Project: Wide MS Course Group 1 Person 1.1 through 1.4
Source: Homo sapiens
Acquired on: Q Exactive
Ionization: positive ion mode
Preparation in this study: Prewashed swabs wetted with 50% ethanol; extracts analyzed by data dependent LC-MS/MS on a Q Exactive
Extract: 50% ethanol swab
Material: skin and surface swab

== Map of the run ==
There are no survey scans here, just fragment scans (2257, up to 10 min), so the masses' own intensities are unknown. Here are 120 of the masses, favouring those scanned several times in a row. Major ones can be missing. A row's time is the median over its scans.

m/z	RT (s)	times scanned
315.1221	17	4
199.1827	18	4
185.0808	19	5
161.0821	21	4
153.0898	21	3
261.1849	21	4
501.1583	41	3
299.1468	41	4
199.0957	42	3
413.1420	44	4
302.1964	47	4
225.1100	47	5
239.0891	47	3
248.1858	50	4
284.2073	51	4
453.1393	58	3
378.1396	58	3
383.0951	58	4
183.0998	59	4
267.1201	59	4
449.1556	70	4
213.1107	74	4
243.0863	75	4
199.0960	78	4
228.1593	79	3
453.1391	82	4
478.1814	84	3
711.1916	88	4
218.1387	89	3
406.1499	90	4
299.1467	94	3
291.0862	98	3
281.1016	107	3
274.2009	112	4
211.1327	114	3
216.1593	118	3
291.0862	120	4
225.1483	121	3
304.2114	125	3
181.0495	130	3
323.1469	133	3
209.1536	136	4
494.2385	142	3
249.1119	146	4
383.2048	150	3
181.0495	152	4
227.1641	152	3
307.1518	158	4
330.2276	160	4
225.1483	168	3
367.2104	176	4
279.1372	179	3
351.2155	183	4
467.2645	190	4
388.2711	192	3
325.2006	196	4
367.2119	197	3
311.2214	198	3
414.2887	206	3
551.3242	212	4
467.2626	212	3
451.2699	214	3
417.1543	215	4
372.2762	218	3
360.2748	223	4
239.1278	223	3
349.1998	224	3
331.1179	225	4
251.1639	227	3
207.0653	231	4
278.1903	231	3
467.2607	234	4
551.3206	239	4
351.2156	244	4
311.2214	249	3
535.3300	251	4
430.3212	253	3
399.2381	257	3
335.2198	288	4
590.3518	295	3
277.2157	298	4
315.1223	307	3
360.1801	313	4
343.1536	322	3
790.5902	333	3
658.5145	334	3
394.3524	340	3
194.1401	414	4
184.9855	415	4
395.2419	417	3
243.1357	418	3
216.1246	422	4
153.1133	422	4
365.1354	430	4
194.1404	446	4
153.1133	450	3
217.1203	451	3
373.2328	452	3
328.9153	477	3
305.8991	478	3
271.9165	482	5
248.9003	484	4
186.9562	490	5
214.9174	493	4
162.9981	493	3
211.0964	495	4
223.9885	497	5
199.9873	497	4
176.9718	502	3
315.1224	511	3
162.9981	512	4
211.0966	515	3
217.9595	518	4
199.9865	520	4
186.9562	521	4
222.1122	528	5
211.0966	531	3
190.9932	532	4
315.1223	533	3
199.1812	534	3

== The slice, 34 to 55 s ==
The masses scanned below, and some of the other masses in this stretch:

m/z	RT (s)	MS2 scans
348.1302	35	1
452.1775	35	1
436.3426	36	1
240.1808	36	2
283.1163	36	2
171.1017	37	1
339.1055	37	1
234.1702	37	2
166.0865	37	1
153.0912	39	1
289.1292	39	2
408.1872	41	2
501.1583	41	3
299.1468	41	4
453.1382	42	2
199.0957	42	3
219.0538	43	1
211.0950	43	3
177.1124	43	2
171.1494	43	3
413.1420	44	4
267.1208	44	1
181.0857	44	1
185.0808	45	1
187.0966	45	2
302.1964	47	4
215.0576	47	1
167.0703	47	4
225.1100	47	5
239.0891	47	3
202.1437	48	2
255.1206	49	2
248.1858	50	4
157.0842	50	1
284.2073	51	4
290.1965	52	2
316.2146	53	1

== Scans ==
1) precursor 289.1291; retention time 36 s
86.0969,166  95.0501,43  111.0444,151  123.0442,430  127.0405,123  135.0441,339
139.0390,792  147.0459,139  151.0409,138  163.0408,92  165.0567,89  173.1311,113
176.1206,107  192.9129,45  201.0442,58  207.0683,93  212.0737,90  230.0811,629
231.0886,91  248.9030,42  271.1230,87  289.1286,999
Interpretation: Likely formula C14H16N4O3 ([M+H]+, ion C14H17N4O3+). (p = 0.75).
Peaks:
  m/z 289.1286 C14H17N4O3+ (precursor)
  m/z 231.0886 C11H11N4O2+ (C3H6O lost)
  m/z 230.0811 C13H12NO3+ (CH5N3 lost)
  m/z 176.1206 C12H16O+•
  m/z 165.0567 C12H7N+•
  m/z 139.0390 C7H7O3+
  m/z 135.0441 C8H7O2+
  m/z 123.0442 C7H7O2+
  m/z 111.0444 C6H7O2+
  m/z 95.0501 C6H7O+
  m/z 86.0969 C5H12N+

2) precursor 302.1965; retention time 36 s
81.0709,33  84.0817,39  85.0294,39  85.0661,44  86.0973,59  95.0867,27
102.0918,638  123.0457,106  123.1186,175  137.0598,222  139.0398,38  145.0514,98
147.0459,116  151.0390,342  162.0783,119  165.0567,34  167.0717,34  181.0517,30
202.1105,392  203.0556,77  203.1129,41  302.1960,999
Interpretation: Tentatively CC1(C)CC(OC(=O)CCC(=O)O)CC(C)(C)N1CCO (C15H27NO5, [M+H]+). A better scan would help confirm this. (p = 0.66).
Structure candidates for C15H27NO5 [M+H]+, most likely first:
  66% CC1(C)CC(OC(=O)CCC(=O)O)CC(C)(C)N1CCO
  34% not listed
Peaks:
  m/z 302.1960 C15H28NO5+ (precursor)
  m/z 151.0390 C8H7O3+
  m/z 145.0514 C9H7NO+•
  m/z 139.0398 C7H7O3+
  m/z 137.0598 C8H9O2+
  m/z 102.0918 C5H12NO+
  m/z 86.0973 C5H12N+
  m/z 85.0294 C4H5O2+
  m/z 84.0817 C5H10N+

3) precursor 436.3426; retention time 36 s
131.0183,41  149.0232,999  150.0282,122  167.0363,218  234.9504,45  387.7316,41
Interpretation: Likely formula C26H42O4 ([M+NH4]+, ion C26H46NO4+). (p = 0.83). Class: Benzene and substituted derivatives.
Structure candidates for C26H42O4 [M+NH4]+, most likely first:
  10% Dinonyl phthalate, CCCCCCCCCOC(=O)c1ccccc1C(=O)OCCCCCCCCC
  3% dinonan-2-yl benzene-1,3-dicarboxylate, CCCCCCCC(C)OC(=O)c1cccc(C(=O)OC(C)CCCCCCC)c1
  3% Di(2,6-dimethyl-4-heptyl) phthalate, CC(C)CC(CC(C)C)OC(=O)c1ccccc1C(=O)OC(CC(C)C)CC(C)C
  84% not listed
Peaks:
  m/z 149.0232 C8H5O3+

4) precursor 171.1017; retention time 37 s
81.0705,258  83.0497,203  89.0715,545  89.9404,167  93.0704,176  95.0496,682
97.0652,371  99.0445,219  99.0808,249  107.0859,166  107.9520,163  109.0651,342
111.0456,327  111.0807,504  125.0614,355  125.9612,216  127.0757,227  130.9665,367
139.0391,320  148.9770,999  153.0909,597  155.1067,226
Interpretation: Likely formula C9H14O3 ([M+H]+, ion C9H15O3+). (p = 0.97).
Peaks:
  m/z 153.0909 C9H13O2+ (H2O lost)
  m/z 127.0757 C7H11O2+ (C2H4O lost)
  m/z 111.0807 C7H11O+ (C2H4O2 lost)
  m/z 109.0651 C7H9O+ (C2H6O2 lost)
  m/z 107.0859 C8H11+ (CH2O2 + H2O lost)
  m/z 99.0808 C6H11O+ (C3H4O2 lost)
  m/z 99.0445 C5H7O2+ (C4H8O lost)
  m/z 97.0652 C6H9O+ (C3H6O2 lost)
  m/z 95.0496 C6H7O+ (C3H8O2 lost)
  m/z 93.0704 C7H9+ (C2H6O3 lost)
  m/z 83.0497 C5H7O+ (C4H8O2 lost)
  m/z 81.0705 C6H9+ (C3H6O3 lost)

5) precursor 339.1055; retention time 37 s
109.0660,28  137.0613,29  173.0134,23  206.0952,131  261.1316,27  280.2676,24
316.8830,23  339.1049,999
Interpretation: Tentative composition C14H20NaO8+. This ion alone may not settle the call.

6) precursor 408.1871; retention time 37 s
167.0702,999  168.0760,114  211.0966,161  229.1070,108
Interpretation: Tentatively COc1cc(CC(O)CO)cc(OC)c1OC1OC(CO)C(O)C(O)C1O or a related isomer (C17H26O10, [M+NH4]+). (p = 0.53).
Peaks:
  m/z 229.1070 C11H17O5+
  m/z 211.0966 C11H15O4+
  m/z 167.0702 C9H11O3+

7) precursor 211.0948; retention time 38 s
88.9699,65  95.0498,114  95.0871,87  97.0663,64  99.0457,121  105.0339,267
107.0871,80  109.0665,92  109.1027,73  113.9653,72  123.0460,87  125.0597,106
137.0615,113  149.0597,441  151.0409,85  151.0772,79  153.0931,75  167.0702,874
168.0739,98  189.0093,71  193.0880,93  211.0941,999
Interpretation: Tentative composition C9H16NaO4+. This spectrum alone may not be enough to confirm it.

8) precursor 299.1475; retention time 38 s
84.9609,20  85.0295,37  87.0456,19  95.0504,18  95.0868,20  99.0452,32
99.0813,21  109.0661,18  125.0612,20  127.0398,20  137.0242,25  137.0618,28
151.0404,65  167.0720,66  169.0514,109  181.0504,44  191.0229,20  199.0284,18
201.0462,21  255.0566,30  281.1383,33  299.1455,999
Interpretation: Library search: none. No formula scored well. Neutral losses: H2O to 281.1383.

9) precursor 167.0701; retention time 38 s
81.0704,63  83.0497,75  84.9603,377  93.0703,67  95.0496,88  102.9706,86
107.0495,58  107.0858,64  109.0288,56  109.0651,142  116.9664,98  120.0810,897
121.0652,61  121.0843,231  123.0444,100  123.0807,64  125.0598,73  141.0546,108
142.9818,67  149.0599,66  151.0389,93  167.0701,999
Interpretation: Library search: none. No formula scored well. Fragments with one fitting formula: 141.0546 C7H9O3+, 125.0598 C7H9O2+, 123.0444 C7H7O2+, 121.0652 C8H9O+, 109.0651 C7H9O+, 109.0288 C6H5O2+, 107.0858 C8H11+, 107.0495 C7H7O+, 95.0496 C6H7O+, 93.0703 C7H9+, 83.0497 C5H7O+, 81.0704 C6H9+.

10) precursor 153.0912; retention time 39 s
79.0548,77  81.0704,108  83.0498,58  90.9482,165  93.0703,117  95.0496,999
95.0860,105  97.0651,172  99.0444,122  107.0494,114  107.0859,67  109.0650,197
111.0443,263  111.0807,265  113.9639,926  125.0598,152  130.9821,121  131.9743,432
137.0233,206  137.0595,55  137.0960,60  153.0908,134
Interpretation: Appears at about the same time as scan 4, and together they fit one molecule, C9H14O3, as [M+H]+ there and [M+H-H2O]+ here. The ion is then C9H13O2+.
Peaks:
  m/z 153.0908 C9H13O2+ (precursor)
  m/z 137.0595 C8H9O2+ (CH4 lost)
  m/z 125.0598 C7H9O2+ (C2H4 lost)
  m/z 111.0807 C7H11O+ (C2H2O lost)
  m/z 111.0443 C6H7O2+ (C3H6 lost)
  m/z 109.0650 C7H9O+ (C2H4O lost)
  m/z 107.0859 C8H11+ (CH2O2 lost)
  m/z 107.0494 C7H7O+ (C2H6O lost)
  m/z 99.0444 C5H7O2+ (C4H6 lost)
  m/z 97.0651 C6H9O+ (C3H4O lost)
  m/z 95.0860 C7H11+ (C2H2O2 lost)
  m/z 95.0496 C6H7O+ (C3H6O lost)
  m/z 93.0703 C7H9+ (C2H4O2 lost)
  m/z 83.0498 C5H7O+ (C4H6O lost)
  m/z 81.0704 C6H9+ (C3H4O2 lost)
  m/z 79.0548 C6H7+ (C3H6O2 lost)

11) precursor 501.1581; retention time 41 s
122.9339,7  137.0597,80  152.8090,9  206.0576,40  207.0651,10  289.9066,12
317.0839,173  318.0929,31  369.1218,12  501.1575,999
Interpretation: Tentatively COc1cc(OC)c(OC2OC(COC3OCC(O)(CO)C3O)C(O)C(O)C2O)c(OC)c1 or a related isomer (C20H30O13, [M+Na]+). (p = 0.51).
Peaks:
  m/z 501.1575 C20H30NaO13+ (precursor)
  m/z 317.0839 C11H18NaO9+
  m/z 207.0651 C11H11O4+
  m/z 206.0576 C11H10O4+•
  m/z 137.0597 C8H9O2+

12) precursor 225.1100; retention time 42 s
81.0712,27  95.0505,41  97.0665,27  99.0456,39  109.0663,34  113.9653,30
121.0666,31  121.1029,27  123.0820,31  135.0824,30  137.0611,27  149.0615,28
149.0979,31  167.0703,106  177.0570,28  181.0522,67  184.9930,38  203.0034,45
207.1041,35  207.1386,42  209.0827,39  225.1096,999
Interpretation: Tentative composition C10H18NaO4+. A better scan would help confirm this.

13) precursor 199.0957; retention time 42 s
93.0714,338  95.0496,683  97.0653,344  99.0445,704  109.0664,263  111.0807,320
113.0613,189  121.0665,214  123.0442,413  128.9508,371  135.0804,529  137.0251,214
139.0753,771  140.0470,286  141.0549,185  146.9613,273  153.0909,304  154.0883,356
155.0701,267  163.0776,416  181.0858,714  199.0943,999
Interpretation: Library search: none. No formula scored well. Neutral losses: H2O to 181.0858, CH2O2 to 153.0909, C2H4O2 to 139.0753. Fragments with one fitting formula: 141.0549 C7H9O3+, 123.0442 C7H7O2+, 111.0807 C7H11O+, 99.0445 C5H7O2+, 97.0653 C6H9O+, 95.0496 C6H7O+.

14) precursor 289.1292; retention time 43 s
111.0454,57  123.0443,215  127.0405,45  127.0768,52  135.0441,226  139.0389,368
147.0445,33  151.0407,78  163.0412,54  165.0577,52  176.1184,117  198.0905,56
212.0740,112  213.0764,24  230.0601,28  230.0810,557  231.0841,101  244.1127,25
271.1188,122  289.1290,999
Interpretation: Likely formula C14H16N4O3 ([M+H]+, ion C14H17N4O3+). (p = 0.77).
Peaks:
  m/z 289.1290 C14H17N4O3+ (precursor)
  m/z 271.1188 C14H15N4O2+ (H2O lost)
  m/z 230.0810 C13H12NO3+ (CH5N3 lost)
  m/z 198.0905 C11H10N4+•
  m/z 176.1184 C10H14N3+
  m/z 147.0445 C9H7O2+
  m/z 139.0389 C7H7O3+
  m/z 135.0441 C8H7O2+
  m/z 123.0443 C7H7O2+

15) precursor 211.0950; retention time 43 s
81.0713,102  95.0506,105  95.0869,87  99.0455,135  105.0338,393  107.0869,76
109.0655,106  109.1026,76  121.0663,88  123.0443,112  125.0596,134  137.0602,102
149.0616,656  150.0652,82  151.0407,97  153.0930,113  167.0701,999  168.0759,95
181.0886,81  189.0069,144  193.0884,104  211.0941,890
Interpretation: Tentative composition C9H16NaO4+. This spectrum alone may not be enough to confirm it.

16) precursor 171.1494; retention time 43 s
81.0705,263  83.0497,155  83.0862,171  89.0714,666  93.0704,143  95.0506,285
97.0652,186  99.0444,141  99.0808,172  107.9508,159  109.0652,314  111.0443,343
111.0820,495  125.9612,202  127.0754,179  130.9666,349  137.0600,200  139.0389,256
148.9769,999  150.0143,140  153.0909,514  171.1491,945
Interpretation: Tentative composition C9H19N2O+. Some main peaks are unassigned, so the spectrum may be mixed.

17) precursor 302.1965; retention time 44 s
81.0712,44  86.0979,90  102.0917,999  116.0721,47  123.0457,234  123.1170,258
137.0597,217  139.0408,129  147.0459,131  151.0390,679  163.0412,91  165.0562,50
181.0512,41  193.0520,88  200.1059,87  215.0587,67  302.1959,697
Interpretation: Tentatively CC1(C)CC(OC(=O)CCC(=O)O)CC(C)(C)N1CCO (C15H27NO5, [M+H]+). A better scan would help confirm this. (p = 0.60).
Structure candidates for C15H27NO5 [M+H]+, most likely first:
  60% CC1(C)CC(OC(=O)CCC(=O)O)CC(C)(C)N1CCO
  4% CC1(C)CC(O)CC(C)(C)N1CCOC(=O)CCC(=O)O
  3% CCON1C(C)(C)CC(OC(=O)CCC(=O)O)CC1(C)C
  3% CC(O)N1C(C)(C)CC(OC(=O)CCC(=O)O)CC1(C)C
  30% not listed
Peaks:
  m/z 302.1959 C15H28NO5+ (precursor)
  m/z 151.0390 C8H7O3+
  m/z 137.0597 C8H9O2+
  m/z 123.1170 C9H15+
  m/z 102.0917 C5H12NO+

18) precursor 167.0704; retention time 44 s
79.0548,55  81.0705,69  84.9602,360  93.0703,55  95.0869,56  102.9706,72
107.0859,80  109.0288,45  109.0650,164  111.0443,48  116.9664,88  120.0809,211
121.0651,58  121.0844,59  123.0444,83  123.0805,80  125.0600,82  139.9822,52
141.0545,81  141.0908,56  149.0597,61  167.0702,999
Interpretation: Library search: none. No formula scored well. Neutral losses: H2O to 149.0597, C2H2O to 125.0600, CH2O2 to 121.0651, C3H2O3 to 81.0705. Fragments with one fitting formula: 125.0600 C7H9O2+, 123.0444 C7H7O2+, 121.0651 C8H9O+, 111.0443 C6H7O2+, 109.0650 C7H9O+, 109.0288 C6H5O2+, 107.0859 C8H11+, 93.0703 C7H9+, 81.0705 C6H9+, 79.0548 C6H7+.

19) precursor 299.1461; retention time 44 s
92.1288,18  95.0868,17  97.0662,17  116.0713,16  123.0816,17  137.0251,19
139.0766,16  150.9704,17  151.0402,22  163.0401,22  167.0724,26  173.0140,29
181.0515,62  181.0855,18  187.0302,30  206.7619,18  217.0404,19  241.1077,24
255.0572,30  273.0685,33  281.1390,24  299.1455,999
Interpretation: Tentative composition C13H24NaO6+. Possibly formed in the source.

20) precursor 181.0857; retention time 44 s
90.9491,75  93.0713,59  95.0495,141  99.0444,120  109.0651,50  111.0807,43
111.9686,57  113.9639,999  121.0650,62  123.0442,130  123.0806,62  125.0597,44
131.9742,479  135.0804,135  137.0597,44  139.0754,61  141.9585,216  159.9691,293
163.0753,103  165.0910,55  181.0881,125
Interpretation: Tentative composition C10H13O3+. Some main peaks are unassigned, so the spectrum may be mixed.

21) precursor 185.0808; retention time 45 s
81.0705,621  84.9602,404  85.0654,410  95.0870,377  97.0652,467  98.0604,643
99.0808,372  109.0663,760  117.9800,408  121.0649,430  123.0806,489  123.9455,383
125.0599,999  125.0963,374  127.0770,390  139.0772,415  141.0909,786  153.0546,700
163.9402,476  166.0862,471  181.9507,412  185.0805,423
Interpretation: Ion formula C9H13O4+; adduct and structure open. A better scan would help confirm this.

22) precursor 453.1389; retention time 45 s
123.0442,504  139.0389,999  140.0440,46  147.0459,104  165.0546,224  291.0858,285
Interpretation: Tentatively Catechin 7-O-glucopyranoside, OCC1OC(Oc2cc(O)c3c(c2)OC(c2ccc(O)c(O)c2)C(O)C3)C(O)C(O)C1O or a related isomer (C21H24O11, [M+H]+). (p = 0.50).
Peaks:
  m/z 291.0858 C15H15O6+
  m/z 165.0546 C9H9O3+
  m/z 139.0389 C7H7O3+
  m/z 123.0442 C7H7O2+

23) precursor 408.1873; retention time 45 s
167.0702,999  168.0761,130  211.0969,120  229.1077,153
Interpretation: Tentatively COc1cc(CC(O)CO)cc(OC)c1OC1OC(CO)C(O)C(O)C1O or a related isomer (C17H26O10, [M+NH4]+). (p = 0.53).
Peaks:
  m/z 229.1077 C11H17O5+
  m/z 211.0969 C11H15O4+
  m/z 167.0702 C9H11O3+

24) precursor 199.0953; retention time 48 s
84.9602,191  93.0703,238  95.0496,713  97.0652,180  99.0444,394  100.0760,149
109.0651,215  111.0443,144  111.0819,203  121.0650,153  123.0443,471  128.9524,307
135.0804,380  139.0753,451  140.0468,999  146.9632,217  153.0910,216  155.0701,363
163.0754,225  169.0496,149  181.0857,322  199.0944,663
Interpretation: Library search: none. No formula scored well. Neutral losses: H2O to 181.0857, 2 H2O to 163.0754, CH2O2 to 153.0910, C2H4O2 to 139.0753. Fragments with one fitting formula: 123.0443 C7H7O2+, 121.0650 C8H9O+, 111.0443 C6H7O2+, 109.0651 C7H9O+, 99.0444 C5H7O2+, 97.0652 C6H9O+, 95.0496 C6H7O+, 93.0703 C7H9+.

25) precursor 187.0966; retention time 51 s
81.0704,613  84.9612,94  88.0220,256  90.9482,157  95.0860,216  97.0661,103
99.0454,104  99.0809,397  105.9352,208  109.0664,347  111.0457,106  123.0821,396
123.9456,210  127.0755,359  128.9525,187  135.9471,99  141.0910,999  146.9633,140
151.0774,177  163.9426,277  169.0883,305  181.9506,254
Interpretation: Ion formula C9H15O4+; adduct and structure open. A better scan would help confirm this.

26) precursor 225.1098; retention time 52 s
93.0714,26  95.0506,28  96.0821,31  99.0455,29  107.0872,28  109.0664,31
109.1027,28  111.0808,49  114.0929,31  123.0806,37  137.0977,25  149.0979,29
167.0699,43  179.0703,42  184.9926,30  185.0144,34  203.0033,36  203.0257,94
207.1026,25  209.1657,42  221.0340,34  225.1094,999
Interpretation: Tentative composition C10H18NaO4+. A better scan would help confirm this.

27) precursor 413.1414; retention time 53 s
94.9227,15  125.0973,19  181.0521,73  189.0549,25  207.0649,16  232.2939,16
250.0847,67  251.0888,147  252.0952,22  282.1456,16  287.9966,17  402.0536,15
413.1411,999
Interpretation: This mass peaks at the same time as that of scan 6, and together they fit one molecule, C17H26O10, as [M+NH4]+ there and [M+Na]+ here. That would make the ion C17H26NaO10+.

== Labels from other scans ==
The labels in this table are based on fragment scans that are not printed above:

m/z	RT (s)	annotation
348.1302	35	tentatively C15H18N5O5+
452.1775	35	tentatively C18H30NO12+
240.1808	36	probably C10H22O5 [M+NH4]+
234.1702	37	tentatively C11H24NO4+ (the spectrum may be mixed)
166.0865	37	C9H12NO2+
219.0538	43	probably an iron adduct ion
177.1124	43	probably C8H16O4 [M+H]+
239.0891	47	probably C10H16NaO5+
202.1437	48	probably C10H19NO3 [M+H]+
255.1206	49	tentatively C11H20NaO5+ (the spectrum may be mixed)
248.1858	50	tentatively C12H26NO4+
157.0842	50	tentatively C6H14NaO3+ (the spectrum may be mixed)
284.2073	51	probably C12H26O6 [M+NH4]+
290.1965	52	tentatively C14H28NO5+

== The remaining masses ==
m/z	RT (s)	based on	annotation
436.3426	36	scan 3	probably C26H42O4 [M+NH4]+
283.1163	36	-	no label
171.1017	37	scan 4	probably C9H14O3 [M+H]+
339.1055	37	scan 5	tentatively C14H20NaO8+
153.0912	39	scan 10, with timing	probably [M+H-H2O]+ of the molecule that gives 171.1017 (C9H14O3)
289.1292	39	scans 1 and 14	probably C14H16N4O3 [M+H]+
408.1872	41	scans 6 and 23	tentatively COc1cc(CC(O)CO)cc(OC)c1OC1OC(CO)C(O)C(O)C1O or an isomer, C17H26O10 [M+NH4]+
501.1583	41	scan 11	tentatively COc1cc(OC)c(OC2OC(COC3OCC(O)(CO)C3O)C(O)C(O)C2O)c(OC)c1 or an isomer, C20H30O13 [M+Na]+
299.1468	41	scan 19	tentatively C13H24NaO6+
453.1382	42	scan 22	tentatively Catechin 7-O-glucopyranoside or an isomer, C21H24O11 [M+H]+
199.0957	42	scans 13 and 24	no label
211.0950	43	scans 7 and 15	tentatively C9H16NaO4+
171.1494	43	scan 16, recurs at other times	tentatively C9H19N2O+ (the spectrum may be mixed) (perhaps background, or a peak's tail)
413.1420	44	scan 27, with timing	probably [M+Na]+ of the molecule that gives 408.1872 (tentatively COc1cc(CC(O)CO)cc(OC)c1OC1OC(CO)C(O)C(O)C1O or an isomer)
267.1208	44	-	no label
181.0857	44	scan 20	tentatively C10H13O3+ (the spectrum may be mixed)
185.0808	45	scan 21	probably C9H13O4+
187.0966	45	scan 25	probably C9H15O4+
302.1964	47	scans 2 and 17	tentatively CC1(C)CC(OC(=O)CCC(=O)O)CC(C)(C)N1CCO, C15H27NO5 [M+H]+, usually a lab contaminant
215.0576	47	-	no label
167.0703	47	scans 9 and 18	no label
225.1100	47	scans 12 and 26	tentatively C10H18NaO4+
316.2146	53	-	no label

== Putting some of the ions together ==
- At 37 s, 2 masses probably come from one molecule, C9H14O3: 171.1017 [M+H]+ and 153.0912 [M+H-H2O]+.
- At 41 s, 2 masses probably come from one molecule, tentatively COc1cc(CC(O)CO)cc(OC)c1OC1OC(CO)C(O)C(O)C1O or an isomer (C17H26O10): 408.1872 [M+NH4]+ and 413.1420 [M+Na]+.